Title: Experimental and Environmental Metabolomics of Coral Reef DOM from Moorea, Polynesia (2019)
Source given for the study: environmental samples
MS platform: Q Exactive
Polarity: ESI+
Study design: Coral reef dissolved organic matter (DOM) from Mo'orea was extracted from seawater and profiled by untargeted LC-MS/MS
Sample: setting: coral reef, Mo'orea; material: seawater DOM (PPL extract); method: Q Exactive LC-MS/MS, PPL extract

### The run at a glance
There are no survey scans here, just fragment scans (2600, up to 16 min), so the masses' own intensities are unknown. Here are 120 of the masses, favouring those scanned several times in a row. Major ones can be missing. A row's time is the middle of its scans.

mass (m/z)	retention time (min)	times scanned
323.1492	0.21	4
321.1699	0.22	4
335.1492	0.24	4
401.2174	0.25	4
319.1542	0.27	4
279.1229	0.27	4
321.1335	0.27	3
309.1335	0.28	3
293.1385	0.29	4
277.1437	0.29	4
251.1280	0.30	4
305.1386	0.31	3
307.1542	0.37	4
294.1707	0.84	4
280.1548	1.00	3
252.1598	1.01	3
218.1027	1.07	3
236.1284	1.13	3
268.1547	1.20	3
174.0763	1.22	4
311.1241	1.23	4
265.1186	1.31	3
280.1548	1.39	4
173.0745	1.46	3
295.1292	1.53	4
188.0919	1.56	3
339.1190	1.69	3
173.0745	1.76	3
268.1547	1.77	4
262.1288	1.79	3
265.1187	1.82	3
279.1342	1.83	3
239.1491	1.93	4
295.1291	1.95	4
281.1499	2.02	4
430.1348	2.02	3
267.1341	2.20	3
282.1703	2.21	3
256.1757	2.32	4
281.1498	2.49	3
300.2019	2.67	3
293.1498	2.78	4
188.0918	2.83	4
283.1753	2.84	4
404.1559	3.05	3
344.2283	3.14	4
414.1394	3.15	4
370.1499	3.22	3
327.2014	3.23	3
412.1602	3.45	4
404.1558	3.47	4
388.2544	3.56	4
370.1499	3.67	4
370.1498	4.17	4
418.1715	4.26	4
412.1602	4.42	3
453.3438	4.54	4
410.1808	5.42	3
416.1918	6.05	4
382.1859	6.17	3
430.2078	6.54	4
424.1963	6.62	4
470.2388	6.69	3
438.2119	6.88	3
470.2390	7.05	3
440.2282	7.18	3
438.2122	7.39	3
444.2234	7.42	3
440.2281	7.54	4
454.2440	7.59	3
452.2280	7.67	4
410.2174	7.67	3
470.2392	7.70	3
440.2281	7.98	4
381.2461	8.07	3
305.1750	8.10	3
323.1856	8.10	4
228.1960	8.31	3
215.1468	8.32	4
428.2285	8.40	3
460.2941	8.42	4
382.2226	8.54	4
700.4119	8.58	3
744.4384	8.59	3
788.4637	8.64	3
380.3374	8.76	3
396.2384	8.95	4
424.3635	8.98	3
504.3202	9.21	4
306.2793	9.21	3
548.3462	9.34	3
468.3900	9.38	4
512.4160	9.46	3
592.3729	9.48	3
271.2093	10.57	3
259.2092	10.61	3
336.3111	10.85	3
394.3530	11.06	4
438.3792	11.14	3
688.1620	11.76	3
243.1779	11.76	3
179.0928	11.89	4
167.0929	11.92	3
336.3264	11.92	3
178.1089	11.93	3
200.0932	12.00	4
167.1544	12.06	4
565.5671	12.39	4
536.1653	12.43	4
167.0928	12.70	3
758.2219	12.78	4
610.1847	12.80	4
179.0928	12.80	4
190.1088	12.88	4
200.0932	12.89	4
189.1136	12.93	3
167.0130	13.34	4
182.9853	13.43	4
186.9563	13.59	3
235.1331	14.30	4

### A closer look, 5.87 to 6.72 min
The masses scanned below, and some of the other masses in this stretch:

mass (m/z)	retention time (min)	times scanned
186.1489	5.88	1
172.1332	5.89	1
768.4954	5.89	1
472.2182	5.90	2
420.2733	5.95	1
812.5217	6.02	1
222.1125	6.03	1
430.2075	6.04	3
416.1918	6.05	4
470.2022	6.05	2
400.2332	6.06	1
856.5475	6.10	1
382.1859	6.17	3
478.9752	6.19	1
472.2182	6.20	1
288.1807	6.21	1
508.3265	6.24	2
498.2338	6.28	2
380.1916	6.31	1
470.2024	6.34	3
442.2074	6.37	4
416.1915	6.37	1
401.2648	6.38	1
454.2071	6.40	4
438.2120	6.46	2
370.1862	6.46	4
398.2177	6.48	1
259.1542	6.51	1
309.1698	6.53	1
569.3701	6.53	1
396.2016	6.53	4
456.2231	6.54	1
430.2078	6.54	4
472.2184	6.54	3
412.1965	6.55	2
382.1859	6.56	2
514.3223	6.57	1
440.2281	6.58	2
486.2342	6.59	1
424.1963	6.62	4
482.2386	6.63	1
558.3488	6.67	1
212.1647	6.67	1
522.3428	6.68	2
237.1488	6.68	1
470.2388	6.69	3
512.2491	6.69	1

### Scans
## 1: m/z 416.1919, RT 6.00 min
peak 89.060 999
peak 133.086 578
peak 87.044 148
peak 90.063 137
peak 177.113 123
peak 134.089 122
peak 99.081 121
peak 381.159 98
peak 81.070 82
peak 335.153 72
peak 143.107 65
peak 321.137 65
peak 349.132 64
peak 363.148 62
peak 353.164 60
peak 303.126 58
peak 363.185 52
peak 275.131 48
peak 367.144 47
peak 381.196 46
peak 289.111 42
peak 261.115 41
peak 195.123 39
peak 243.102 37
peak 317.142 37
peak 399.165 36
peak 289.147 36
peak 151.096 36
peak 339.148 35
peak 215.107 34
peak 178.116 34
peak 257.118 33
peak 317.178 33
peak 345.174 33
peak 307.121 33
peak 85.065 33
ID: Likely formula C19H26O9 ([M+NH4]+, ion C19H30NO9+). This scan alone may not settle the call. Estimated probability 0.85.
Peak assignments:
- 81.070 C6H9+
- 87.044 C4H7O2+
- 89.060 C4H9O2+
- 99.081 C6H11O+
- 133.086 C6H13O3+
- 143.107 C8H15O2+
- 177.113 C8H17O4+

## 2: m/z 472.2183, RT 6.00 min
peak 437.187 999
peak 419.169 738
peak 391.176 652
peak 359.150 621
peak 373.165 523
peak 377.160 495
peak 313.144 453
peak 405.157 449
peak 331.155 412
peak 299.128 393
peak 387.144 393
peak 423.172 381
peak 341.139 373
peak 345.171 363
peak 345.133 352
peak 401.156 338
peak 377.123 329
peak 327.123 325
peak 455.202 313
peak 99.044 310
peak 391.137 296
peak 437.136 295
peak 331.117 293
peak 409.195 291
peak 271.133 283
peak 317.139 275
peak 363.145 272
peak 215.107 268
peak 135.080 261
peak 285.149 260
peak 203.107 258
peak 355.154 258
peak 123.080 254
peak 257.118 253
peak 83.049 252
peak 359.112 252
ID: The ion is C22H34NO10+. Estimated probability 0.97.
Peak assignments:
- 83.049 C5H7O+
- 99.044 C5H7O2+
- 123.080 C8H11O+
- 135.080 C9H11O+
- 203.107 C13H15O2+
- 215.107 C14H15O2+
- 257.118 C16H17O3+
- 313.144 C19H21O4+
- 327.123 C19H19O5+
- 331.155 C19H23O5+
- 341.139 C20H21O5+
- 345.133 C19H21O6+
- 345.171 C20H25O5+
- 355.154 C21H23O5+
- 359.112 C19H19O7+
- 359.150 C20H23O6+
- 363.145 C19H23O7+
- 373.165 C21H25O6+
- 377.123 C19H21O8+
- 377.160 C20H25O7+
- 387.144 C21H23O7+
- 391.176 C21H27O7+

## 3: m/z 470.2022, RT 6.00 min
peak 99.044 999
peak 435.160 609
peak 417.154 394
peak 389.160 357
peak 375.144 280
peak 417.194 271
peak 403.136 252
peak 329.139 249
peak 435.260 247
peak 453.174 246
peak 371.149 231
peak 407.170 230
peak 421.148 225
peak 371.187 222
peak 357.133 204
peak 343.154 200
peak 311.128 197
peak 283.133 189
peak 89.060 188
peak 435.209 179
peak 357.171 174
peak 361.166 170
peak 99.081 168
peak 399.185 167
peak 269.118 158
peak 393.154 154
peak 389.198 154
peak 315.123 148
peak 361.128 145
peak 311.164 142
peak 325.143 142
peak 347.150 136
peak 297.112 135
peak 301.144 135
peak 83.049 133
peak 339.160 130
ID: Likely formula C22H28O10 ([M+NH4]+, ion C22H32NO10+). Estimated probability 0.90.
Peak assignments:
- 83.049 C5H7O+
- 89.060 C4H9O2+
- 99.044 C5H7O2+
- 99.081 C6H11O+
- 301.144 C18H21O4+
- 311.128 C19H19O4+
- 311.164 C20H23O3+
- 325.143 C20H21O4+
- 329.139 C19H21O5+
- 339.160 C21H23O4+
- 343.154 C20H23O5+
- 347.150 C19H23O6+
- 357.133 C20H21O6+
- 357.171 C21H25O5+
- 361.128 C19H21O7+
- 361.166 C20H25O6+
- 371.149 C21H23O6+
- 375.144 C20H23O7+
- 389.160 C21H25O7+
- 393.154 C20H25O8+
- 407.170 C21H27O8+
- 417.154 C22H25O8+

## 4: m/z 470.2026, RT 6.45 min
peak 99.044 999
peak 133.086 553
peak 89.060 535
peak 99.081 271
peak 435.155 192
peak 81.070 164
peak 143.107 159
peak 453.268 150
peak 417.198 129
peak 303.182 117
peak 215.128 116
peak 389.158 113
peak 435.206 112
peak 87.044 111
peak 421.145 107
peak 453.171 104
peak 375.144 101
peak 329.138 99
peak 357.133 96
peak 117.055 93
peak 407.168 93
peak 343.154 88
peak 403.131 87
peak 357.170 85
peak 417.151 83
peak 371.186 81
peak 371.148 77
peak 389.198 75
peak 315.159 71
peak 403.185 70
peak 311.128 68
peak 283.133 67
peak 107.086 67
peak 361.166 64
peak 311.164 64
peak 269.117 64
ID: Likely formula C22H28O10 ([M+NH4]+, ion C22H32NO10+). Estimated probability 0.90.
Peak assignments:
- 81.070 C6H9+
- 87.044 C4H7O2+
- 89.060 C4H9O2+
- 99.044 C5H7O2+
- 99.081 C6H11O+
- 107.086 C8H11+
- 117.055 C5H9O3+
- 133.086 C6H13O3+
- 143.107 C8H15O2+
- 215.128 C11H19O4+
- 311.128 C19H19O4+
- 311.164 C20H23O3+
- 315.159 C19H23O4+
- 329.138 C19H21O5+
- 343.154 C20H23O5+
- 357.133 C20H21O6+
- 357.170 C21H25O5+
- 375.144 C20H23O7+

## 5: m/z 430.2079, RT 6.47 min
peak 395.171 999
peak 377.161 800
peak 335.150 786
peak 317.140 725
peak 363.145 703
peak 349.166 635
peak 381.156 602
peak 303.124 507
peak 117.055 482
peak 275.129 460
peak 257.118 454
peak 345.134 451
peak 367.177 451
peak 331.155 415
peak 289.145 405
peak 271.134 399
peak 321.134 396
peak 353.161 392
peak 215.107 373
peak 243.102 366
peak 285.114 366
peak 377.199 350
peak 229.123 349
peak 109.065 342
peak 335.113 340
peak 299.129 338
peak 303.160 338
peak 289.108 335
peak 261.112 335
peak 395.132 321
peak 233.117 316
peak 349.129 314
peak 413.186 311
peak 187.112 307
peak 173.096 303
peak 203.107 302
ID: Likely formula C20H28O9 ([M+NH4]+, ion C20H32NO9+). Estimated probability 0.98.
Peak assignments:
- 109.065 C7H9O+
- 117.055 C5H9O3+
- 173.096 C12H13O+
- 187.112 C13H15O+
- 203.107 C13H15O2+
- 215.107 C14H15O2+
- 229.123 C15H17O2+
- 233.117 C14H17O3+
- 271.134 C17H19O3+
- 289.145 C17H21O4+
- 299.129 C18H19O4+
- 303.160 C18H23O4+
- 321.134 C17H21O6+
- 331.155 C19H23O5+
- 335.113 C17H19O7+
- 345.134 C19H21O6+
- 349.129 C18H21O7+
- 349.166 C19H25O6+
- 377.161 C20H25O7+
- 395.171 C20H27O8+

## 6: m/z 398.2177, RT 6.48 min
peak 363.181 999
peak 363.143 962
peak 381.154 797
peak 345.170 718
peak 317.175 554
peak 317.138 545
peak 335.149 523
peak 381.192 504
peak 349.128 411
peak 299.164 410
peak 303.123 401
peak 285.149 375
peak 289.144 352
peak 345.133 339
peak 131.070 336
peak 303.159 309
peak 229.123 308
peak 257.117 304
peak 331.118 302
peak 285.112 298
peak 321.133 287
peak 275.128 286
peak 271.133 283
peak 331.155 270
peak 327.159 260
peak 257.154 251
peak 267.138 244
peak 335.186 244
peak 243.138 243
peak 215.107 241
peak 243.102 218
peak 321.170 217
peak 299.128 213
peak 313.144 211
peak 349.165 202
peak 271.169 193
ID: Likely formula C20H28O7 ([M+NH4]+, ion C20H32NO7+). Estimated probability 0.99.
Peak assignments:
- 131.070 C6H11O3+
- 215.107 C14H15O2+
- 257.154 C17H21O2+
- 267.138 C18H19O2+
- 271.133 C17H19O3+
- 271.169 C18H23O2+
- 285.112 C17H17O4+
- 285.149 C18H21O3+
- 289.144 C17H21O4+
- 299.128 C18H19O4+
- 299.164 C19H23O3+
- 303.123 C17H19O5+
- 303.159 C18H23O4+
- 313.144 C19H21O4+
- 317.138 C18H21O5+
- 317.175 C19H25O4+
- 321.133 C17H21O6+
- 321.170 C18H25O5+
- 327.159 C20H23O4+
- 331.155 C19H23O5+
- 335.149 C18H23O6+
- 335.186 C19H27O5+
- 345.170 C20H25O5+
- 349.165 C19H25O6+
- 363.181 C20H27O6+
- 381.192 C20H29O7+

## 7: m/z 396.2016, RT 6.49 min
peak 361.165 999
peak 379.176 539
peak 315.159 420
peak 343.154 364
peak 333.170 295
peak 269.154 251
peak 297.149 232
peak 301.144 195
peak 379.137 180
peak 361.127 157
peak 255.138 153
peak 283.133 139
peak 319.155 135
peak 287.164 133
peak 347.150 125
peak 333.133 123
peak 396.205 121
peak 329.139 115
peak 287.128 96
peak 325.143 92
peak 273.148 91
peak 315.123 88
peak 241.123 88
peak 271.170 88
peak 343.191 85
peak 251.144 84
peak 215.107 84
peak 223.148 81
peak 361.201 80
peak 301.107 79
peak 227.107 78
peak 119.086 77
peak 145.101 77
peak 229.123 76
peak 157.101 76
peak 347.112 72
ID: Likely formula C20H26O7 ([M+NH4]+, ion C20H30NO7+). Estimated probability 0.99.
Peak assignments:
- 119.086 C9H11+
- 145.101 C11H13+
- 157.101 C12H13+
- 215.107 C14H15O2+
- 223.148 C17H19+
- 229.123 C15H17O2+
- 251.144 C18H19O+
- 255.138 C17H19O2+
- 269.154 C18H21O2+
- 271.170 C18H23O2+
- 273.148 C17H21O3+
- 283.133 C18H19O3+
- 287.128 C17H19O4+
- 287.164 C18H23O3+
- 297.149 C19H21O3+
- 301.107 C17H17O5+
- 301.144 C18H21O4+
- 315.123 C18H19O5+
- 315.159 C19H23O4+
- 319.155 C18H23O5+
- 325.143 C20H21O4+
- 329.139 C19H21O5+
- 333.133 C18H21O6+
- 333.170 C19H25O5+
- 343.154 C20H23O5+
- 347.150 C19H23O6+
- 361.165 C20H25O6+
- 379.176 C20H27O7+
- 396.205 C20H30NO7+ (precursor)

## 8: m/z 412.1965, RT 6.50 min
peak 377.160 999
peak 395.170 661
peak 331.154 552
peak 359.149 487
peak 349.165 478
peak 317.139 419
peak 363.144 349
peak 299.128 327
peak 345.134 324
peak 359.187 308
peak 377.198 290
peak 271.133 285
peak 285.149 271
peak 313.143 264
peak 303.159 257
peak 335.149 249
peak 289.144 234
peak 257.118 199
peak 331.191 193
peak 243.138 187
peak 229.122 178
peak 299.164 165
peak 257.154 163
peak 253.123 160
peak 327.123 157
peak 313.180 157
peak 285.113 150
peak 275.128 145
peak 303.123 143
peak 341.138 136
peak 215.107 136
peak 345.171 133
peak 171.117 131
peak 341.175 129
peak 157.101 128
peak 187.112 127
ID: Likely formula C20H26O8 ([M+NH4]+, ion C20H30NO8+). Estimated probability 0.97.
Peak assignments:
- 157.101 C12H13+
- 171.117 C13H15+
- 187.112 C13H15O+
- 215.107 C14H15O2+
- 229.122 C15H17O2+
- 243.138 C16H19O2+
- 253.123 C17H17O2+
- 257.154 C17H21O2+
- 271.133 C17H19O3+
- 275.128 C16H19O4+
- 285.113 C17H17O4+
- 285.149 C18H21O3+
- 289.144 C17H21O4+
- 299.128 C18H19O4+
- 299.164 C19H23O3+
- 303.123 C17H19O5+
- 303.159 C18H23O4+
- 313.143 C19H21O4+
- 317.139 C18H21O5+
- 327.123 C19H19O5+
- 331.154 C19H23O5+
- 335.149 C18H23O6+
- 341.138 C20H21O5+
- 345.134 C19H21O6+
- 349.165 C19H25O6+
- 359.149 C20H23O6+
- 363.144 C19H23O7+
- 377.160 C20H25O7+
- 395.170 C20H27O8+

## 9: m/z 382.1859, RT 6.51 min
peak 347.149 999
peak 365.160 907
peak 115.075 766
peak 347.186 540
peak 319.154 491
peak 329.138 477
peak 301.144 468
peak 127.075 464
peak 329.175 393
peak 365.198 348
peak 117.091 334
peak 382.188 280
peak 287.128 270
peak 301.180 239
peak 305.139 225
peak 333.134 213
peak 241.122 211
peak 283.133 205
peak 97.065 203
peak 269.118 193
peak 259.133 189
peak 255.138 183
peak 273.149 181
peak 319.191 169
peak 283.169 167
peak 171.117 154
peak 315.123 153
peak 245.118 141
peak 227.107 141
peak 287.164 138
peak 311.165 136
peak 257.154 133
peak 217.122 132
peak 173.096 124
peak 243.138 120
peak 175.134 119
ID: The ion is C19H28NO7+. Estimated probability 0.99.
Peak assignments:
- 97.065 C6H9O+
- 115.075 C6H11O2+
- 117.091 C6H13O2+
- 127.075 C7H11O2+
- 171.117 C13H15+
- 173.096 C12H13O+
- 175.134 C9H19O3+
- 217.122 C14H17O2+
- 241.122 C16H17O2+
- 243.138 C16H19O2+
- 245.118 C15H17O3+
- 255.138 C17H19O2+
- 257.154 C17H21O2+
- 259.133 C16H19O3+
- 269.118 C17H17O3+
- 273.149 C17H21O3+
- 283.133 C18H19O3+
- 287.128 C17H19O4+
- 287.164 C18H23O3+
- 301.144 C18H21O4+
- 305.139 C17H21O5+
- 315.123 C18H19O5+
- 319.154 C18H23O5+
- 329.138 C19H21O5+
- 333.134 C18H21O6+
- 347.149 C19H23O6+
- 365.160 C19H25O7+
- 382.188 C19H28NO7+ (precursor)

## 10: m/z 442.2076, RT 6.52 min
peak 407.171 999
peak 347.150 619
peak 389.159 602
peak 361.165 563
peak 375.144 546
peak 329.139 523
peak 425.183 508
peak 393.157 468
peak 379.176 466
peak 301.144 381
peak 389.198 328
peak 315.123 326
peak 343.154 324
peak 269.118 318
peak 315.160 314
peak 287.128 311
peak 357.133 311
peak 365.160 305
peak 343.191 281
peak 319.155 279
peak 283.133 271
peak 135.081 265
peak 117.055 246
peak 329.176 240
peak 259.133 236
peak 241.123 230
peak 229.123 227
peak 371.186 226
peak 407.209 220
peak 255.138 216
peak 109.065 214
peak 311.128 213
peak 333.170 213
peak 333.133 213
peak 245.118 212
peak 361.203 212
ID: Likely formula C21H28O9 ([M+NH4]+, ion C21H32NO9+). Estimated probability 0.98.
Peak assignments:
- 109.065 C7H9O+
- 117.055 C5H9O3+
- 135.081 C9H11O+
- 229.123 C15H17O2+
- 241.123 C16H17O2+
- 245.118 C15H17O3+
- 259.133 C16H19O3+
- 283.133 C18H19O3+
- 301.144 C18H21O4+
- 311.128 C19H19O4+
- 315.123 C18H19O5+
- 315.160 C19H23O4+
- 319.155 C18H23O5+
- 329.139 C19H21O5+
- 329.176 C20H25O4+
- 333.133 C18H21O6+
- 333.170 C19H25O5+
- 343.154 C20H23O5+
- 347.150 C19H23O6+
- 357.133 C20H21O6+
- 361.165 C20H25O6+
- 365.160 C19H25O7+
- 375.144 C20H23O7+
- 379.176 C20H27O7+
- 389.159 C21H25O7+
- 407.171 C21H27O8+

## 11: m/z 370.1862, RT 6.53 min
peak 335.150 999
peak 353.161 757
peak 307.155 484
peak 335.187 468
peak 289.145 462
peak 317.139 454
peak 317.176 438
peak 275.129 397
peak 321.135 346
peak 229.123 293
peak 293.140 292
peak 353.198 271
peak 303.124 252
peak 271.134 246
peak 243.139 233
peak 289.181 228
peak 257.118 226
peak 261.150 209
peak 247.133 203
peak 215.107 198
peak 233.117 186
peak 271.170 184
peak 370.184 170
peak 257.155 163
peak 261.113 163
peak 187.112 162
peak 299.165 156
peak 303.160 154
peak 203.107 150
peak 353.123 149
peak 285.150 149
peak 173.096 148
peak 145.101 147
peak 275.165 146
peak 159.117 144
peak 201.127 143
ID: Likely formula C18H24O7 ([M+NH4]+, ion C18H28NO7+). Estimated probability 0.99.
Peak assignments:
- 145.101 C11H13+
- 159.117 C12H15+
- 173.096 C12H13O+
- 187.112 C13H15O+
- 201.127 C14H17O+
- 203.107 C13H15O2+
- 229.123 C15H17O2+
- 233.117 C14H17O3+
- 243.139 C16H19O2+
- 247.133 C15H19O3+
- 257.118 C16H17O3+
- 257.155 C17H21O2+
- 261.150 C16H21O3+
- 271.134 C17H19O3+
- 275.165 C17H23O3+
- 289.145 C17H21O4+
- 293.140 C16H21O5+
- 303.124 C17H19O5+
- 307.155 C17H23O5+
- 317.139 C18H21O5+
- 321.135 C17H21O6+
- 335.150 C18H23O6+
- 353.161 C18H25O7+
- 370.184 C18H28NO7+ (precursor)

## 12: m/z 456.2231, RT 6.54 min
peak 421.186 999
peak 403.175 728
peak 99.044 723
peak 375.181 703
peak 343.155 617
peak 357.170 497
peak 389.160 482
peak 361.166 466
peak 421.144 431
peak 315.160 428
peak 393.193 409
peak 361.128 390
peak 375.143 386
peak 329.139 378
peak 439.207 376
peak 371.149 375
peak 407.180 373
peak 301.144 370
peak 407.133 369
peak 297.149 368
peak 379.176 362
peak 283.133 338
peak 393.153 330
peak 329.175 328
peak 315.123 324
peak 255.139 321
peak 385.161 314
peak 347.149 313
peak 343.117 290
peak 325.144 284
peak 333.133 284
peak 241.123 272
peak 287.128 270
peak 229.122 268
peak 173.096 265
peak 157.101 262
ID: Likely formula C22H30O9 ([M+NH4]+, ion C22H34NO9+). Estimated probability 0.98.
Peak assignments:
- 99.044 C5H7O2+
- 157.101 C12H13+
- 173.096 C12H13O+
- 229.122 C15H17O2+
- 241.123 C16H17O2+
- 297.149 C19H21O3+
- 315.160 C19H23O4+
- 325.144 C20H21O4+
- 329.139 C19H21O5+
- 329.175 C20H25O4+
- 343.117 C19H19O6+
- 343.155 C20H23O5+
- 347.149 C19H23O6+
- 357.170 C21H25O5+
- 361.128 C19H21O7+
- 361.166 C20H25O6+
- 371.149 C21H23O6+
- 375.181 C21H27O6+
- 379.176 C20H27O7+
- 389.160 C21H25O7+
- 403.175 C22H27O7+
- 421.186 C22H29O8+

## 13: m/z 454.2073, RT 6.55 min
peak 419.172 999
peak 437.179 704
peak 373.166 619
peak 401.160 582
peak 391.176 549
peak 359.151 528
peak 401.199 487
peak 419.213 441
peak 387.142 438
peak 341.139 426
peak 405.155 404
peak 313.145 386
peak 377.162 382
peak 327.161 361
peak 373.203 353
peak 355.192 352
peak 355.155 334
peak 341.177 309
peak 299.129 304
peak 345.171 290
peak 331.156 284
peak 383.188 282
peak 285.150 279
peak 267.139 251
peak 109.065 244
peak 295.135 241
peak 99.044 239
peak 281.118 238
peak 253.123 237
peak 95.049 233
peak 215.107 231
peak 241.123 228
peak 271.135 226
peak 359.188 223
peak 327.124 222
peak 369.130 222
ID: Likely formula C22H28O9 ([M+NH4]+, ion C22H32NO9+). Estimated probability 0.95.
Peak assignments:
- 95.049 C6H7O+
- 99.044 C5H7O2+
- 109.065 C7H9O+
- 215.107 C14H15O2+
- 241.123 C16H17O2+
- 285.150 C18H21O3+
- 327.124 C19H19O5+
- 341.139 C20H21O5+
- 355.155 C21H23O5+
- 373.166 C21H25O6+
- 391.176 C21H27O7+
- 401.160 C22H25O7+
- 405.155 C21H25O8+
- 419.172 C22H27O8+

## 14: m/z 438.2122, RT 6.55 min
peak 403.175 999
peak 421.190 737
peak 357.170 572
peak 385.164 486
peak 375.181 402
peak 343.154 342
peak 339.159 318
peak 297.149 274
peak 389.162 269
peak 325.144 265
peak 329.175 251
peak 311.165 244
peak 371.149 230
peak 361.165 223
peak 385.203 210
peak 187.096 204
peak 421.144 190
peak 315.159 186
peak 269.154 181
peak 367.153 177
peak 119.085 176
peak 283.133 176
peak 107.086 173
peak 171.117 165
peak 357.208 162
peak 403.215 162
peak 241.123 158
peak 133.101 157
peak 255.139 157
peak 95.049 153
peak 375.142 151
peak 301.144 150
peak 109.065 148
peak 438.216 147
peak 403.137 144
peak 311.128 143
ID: Likely formula C22H28O8 ([M+NH4]+, ion C22H32NO8+). Estimated probability 0.95.
Peak assignments:
- 95.049 C6H7O+
- 107.086 C8H11+
- 109.065 C7H9O+
- 119.085 C9H11+
- 133.101 C10H13+
- 171.117 C13H15+
- 187.096 C9H15O4+
- 241.123 C16H17O2+
- 255.139 C17H19O2+
- 269.154 C18H21O2+
- 297.149 C19H21O3+
- 301.144 C18H21O4+
- 311.128 C19H19O4+
- 311.165 C20H23O3+
- 315.159 C19H23O4+
- 325.144 C20H21O4+
- 329.175 C20H25O4+
- 339.159 C21H23O4+
- 343.154 C20H23O5+
- 357.170 C21H25O5+
- 361.165 C20H25O6+
- 371.149 C21H23O6+
- 375.181 C21H27O6+
- 385.164 C22H25O6+
- 403.175 C22H27O7+
- 438.216 C22H32NO8+ (precursor)

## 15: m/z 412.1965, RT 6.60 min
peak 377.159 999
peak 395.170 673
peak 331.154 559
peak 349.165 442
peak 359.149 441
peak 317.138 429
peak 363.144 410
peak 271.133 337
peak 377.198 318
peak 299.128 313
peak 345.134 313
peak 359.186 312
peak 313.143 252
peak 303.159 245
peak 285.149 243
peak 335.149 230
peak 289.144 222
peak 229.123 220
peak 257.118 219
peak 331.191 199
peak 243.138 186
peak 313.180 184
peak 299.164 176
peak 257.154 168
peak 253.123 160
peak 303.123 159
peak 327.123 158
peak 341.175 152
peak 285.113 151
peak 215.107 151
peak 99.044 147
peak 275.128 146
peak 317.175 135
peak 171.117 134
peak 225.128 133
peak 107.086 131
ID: Likely formula C20H26O8 ([M+NH4]+, ion C20H30NO8+). Estimated probability 0.96.
Peak assignments:
- 99.044 C5H7O2+
- 107.086 C8H11+
- 171.117 C13H15+
- 215.107 C14H15O2+
- 225.128 C16H17O+
- 229.123 C15H17O2+
- 243.138 C16H19O2+
- 253.123 C17H17O2+
- 257.154 C17H21O2+
- 271.133 C17H19O3+
- 275.128 C16H19O4+
- 285.113 C17H17O4+
- 285.149 C18H21O3+
- 289.144 C17H21O4+
- 299.128 C18H19O4+
- 299.164 C19H23O3+
- 303.123 C17H19O5+
- 303.159 C18H23O4+
- 313.143 C19H21O4+
- 317.138 C18H21O5+
- 317.175 C19H25O4+
- 327.123 C19H19O5+
- 331.154 C19H23O5+
- 335.149 C18H23O6+
- 345.134 C19H21O6+
- 349.165 C19H25O6+
- 359.149 C20H23O6+
- 363.144 C19H23O7+
- 377.159 C20H25O7+
- 395.170 C20H27O8+

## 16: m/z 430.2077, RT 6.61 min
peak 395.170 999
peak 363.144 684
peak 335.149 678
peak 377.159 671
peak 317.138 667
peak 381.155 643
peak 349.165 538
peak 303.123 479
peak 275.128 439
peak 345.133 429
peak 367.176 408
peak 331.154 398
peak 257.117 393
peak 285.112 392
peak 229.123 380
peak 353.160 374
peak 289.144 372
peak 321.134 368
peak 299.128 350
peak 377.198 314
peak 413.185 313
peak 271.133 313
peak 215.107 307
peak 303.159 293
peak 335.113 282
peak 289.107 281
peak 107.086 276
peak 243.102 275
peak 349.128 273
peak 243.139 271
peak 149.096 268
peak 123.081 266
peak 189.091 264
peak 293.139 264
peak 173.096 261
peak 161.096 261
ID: Likely formula C20H28O9 ([M+NH4]+, ion C20H32NO9+). Estimated probability 0.97.
Peak assignments:
- 107.086 C8H11+
- 123.081 C8H11O+
- 149.096 C10H13O+
- 161.096 C11H13O+
- 173.096 C12H13O+
- 189.091 C12H13O2+
- 215.107 C14H15O2+
- 229.123 C15H17O2+
- 271.133 C17H19O3+
- 285.112 C17H17O4+
- 289.144 C17H21O4+
- 293.139 C16H21O5+
- 299.128 C18H19O4+
- 303.123 C17H19O5+
- 303.159 C18H23O4+
- 317.138 C18H21O5+
- 321.134 C17H21O6+
- 331.154 C19H23O5+
- 335.113 C17H19O7+
- 335.149 C18H23O6+
- 345.133 C19H21O6+
- 349.128 C18H21O7+
- 349.165 C19H25O6+
- 353.160 C18H25O7+
- 363.144 C19H23O7+
- 367.176 C19H27O7+
- 377.159 C20H25O7+
- 381.155 C19H25O8+
- 395.170 C20H27O8+

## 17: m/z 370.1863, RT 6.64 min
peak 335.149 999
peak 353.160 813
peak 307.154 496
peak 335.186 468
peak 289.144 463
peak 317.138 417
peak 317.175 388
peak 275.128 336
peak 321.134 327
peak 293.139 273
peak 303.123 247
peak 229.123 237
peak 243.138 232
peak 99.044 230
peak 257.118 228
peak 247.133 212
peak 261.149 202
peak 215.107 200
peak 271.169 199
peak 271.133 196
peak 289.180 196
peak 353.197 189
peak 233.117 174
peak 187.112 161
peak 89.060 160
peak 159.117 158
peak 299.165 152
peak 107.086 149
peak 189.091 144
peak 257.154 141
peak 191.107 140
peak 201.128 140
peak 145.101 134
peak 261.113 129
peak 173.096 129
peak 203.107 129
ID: Likely formula C18H24O7 ([M+NH4]+, ion C18H28NO7+). Estimated probability 0.98.
Peak assignments:
- 89.060 C4H9O2+
- 99.044 C5H7O2+
- 107.086 C8H11+
- 145.101 C11H13+
- 159.117 C12H15+
- 173.096 C12H13O+
- 187.112 C13H15O+
- 189.091 C12H13O2+
- 191.107 C12H15O2+
- 201.128 C14H17O+
- 203.107 C13H15O2+
- 229.123 C15H17O2+
- 233.117 C14H17O3+
- 243.138 C16H19O2+
- 247.133 C15H19O3+
- 257.118 C16H17O3+
- 257.154 C17H21O2+
- 261.113 C15H17O4+
- 261.149 C16H21O3+
- 271.133 C17H19O3+
- 275.128 C16H19O4+
- 289.144 C17H21O4+
- 293.139 C16H21O5+
- 303.123 C17H19O5+
- 307.154 C17H23O5+
- 317.138 C18H21O5+
- 321.134 C17H21O6+
- 335.149 C18H23O6+
- 353.160 C18H25O7+

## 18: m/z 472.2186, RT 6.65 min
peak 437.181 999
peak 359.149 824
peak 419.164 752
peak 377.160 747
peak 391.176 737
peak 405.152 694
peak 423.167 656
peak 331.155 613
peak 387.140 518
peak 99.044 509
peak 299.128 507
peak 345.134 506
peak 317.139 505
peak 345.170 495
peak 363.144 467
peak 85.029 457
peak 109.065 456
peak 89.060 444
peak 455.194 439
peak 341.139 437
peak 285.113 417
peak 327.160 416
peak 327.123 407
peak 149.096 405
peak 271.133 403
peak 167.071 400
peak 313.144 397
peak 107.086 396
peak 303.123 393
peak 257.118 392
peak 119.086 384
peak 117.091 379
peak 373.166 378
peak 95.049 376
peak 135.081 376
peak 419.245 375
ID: Likely formula C22H30O10 ([M+NH4]+, ion C22H34NO10+). Estimated probability 0.96.
Peak assignments:
- 85.029 C4H5O2+
- 89.060 C4H9O2+
- 95.049 C6H7O+
- 99.044 C5H7O2+
- 107.086 C8H11+
- 109.065 C7H9O+
- 117.091 C6H13O2+
- 119.086 C9H11+
- 135.081 C9H11O+
- 149.096 C10H13O+
- 167.071 C9H11O3+
- 257.118 C16H17O3+
- 313.144 C19H21O4+
- 327.123 C19H19O5+
- 327.160 C20H23O4+
- 331.155 C19H23O5+
- 341.139 C20H21O5+
- 345.134 C19H21O6+
- 345.170 C20H25O5+
- 359.149 C20H23O6+
- 363.144 C19H23O7+
- 373.166 C21H25O6+
- 377.160 C20H25O7+
- 391.176 C21H27O7+
- 437.181 C22H29O9+

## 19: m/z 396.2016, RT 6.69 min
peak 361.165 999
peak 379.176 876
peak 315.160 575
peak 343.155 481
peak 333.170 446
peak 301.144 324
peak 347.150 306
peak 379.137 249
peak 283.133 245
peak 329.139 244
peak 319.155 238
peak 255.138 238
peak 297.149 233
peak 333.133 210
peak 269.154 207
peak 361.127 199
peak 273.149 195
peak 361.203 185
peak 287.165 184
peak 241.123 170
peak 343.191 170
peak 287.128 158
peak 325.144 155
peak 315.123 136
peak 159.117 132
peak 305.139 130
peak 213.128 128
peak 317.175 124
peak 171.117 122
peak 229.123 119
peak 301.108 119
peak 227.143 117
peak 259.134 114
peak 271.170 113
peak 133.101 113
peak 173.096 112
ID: Likely formula C20H26O7 ([M+NH4]+, ion C20H30NO7+). Estimated probability 0.98.
Peak assignments:
- 133.101 C10H13+
- 159.117 C12H15+
- 171.117 C13H15+
- 173.096 C12H13O+
- 213.128 C15H17O+
- 227.143 C16H19O+
- 229.123 C15H17O2+
- 255.138 C17H19O2+
- 259.134 C16H19O3+
- 269.154 C18H21O2+
- 271.170 C18H23O2+
- 273.149 C17H21O3+
- 283.133 C18H19O3+
- 287.128 C17H19O4+
- 287.165 C18H23O3+
- 297.149 C19H21O3+
- 301.108 C17H17O5+
- 301.144 C18H21O4+
- 305.139 C17H21O5+
- 315.123 C18H19O5+
- 315.160 C19H23O4+
- 317.175 C19H25O4+
- 319.155 C18H23O5+
- 325.144 C20H21O4+
- 329.139 C19H21O5+
- 333.133 C18H21O6+
- 333.170 C19H25O5+
- 343.155 C20H23O5+
- 347.150 C19H23O6+
- 361.165 C20H25O6+
- 379.176 C20H27O7+

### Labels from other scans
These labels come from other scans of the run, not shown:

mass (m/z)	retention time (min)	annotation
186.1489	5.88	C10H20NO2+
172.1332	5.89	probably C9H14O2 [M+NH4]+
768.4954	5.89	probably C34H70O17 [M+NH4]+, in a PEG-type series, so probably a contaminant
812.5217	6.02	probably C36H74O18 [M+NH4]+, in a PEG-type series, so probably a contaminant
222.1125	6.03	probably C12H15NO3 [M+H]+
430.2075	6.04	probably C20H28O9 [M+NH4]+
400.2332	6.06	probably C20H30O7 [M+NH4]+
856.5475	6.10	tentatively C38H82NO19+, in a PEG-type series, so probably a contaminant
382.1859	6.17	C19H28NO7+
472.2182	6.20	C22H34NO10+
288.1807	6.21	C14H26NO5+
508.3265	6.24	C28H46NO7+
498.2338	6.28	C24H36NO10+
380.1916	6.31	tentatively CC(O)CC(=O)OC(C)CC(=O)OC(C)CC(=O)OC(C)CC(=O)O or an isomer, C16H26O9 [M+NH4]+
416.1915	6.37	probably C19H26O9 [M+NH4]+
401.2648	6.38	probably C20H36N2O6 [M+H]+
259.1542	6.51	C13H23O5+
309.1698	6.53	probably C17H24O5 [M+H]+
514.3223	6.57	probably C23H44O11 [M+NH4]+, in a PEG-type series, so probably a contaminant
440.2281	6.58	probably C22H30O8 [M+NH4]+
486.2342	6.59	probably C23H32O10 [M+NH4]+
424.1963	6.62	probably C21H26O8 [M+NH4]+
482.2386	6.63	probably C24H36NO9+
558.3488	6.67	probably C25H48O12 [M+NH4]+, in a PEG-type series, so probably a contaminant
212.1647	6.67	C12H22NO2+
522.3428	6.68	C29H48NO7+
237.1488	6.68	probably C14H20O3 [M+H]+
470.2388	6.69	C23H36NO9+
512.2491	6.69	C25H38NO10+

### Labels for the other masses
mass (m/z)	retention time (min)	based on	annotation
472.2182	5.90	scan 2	C22H34NO10+
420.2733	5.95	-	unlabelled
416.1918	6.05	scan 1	probably C19H26O9 [M+NH4]+
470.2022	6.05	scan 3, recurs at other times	probably C22H28O10 [M+NH4]+ (perhaps background, or a peak's tail)
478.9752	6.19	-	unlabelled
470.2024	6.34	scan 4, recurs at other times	probably C22H28O10 [M+NH4]+ (perhaps background, or a peak's tail)
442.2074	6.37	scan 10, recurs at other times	probably C21H28O9 [M+NH4]+ (perhaps background, or a peak's tail)
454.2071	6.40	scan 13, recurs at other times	probably C22H28O9 [M+NH4]+ (perhaps background, or a peak's tail)
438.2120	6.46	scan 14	probably C22H28O8 [M+NH4]+
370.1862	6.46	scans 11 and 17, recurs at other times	probably C18H24O7 [M+NH4]+ (perhaps background, or a peak's tail)
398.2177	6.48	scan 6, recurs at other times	probably C20H28O7 [M+NH4]+ (perhaps background, or a peak's tail)
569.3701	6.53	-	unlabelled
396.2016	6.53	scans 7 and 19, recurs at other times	probably C20H26O7 [M+NH4]+ (perhaps background, or a peak's tail)
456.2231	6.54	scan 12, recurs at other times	probably C22H30O9 [M+NH4]+ (perhaps background, or a peak's tail)
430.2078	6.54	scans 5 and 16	probably C20H28O9 [M+NH4]+
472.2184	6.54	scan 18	probably C22H30O10 [M+NH4]+
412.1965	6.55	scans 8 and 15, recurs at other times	probably C20H26O8 [M+NH4]+ (perhaps background, or a peak's tail)
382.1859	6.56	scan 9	C19H28NO7+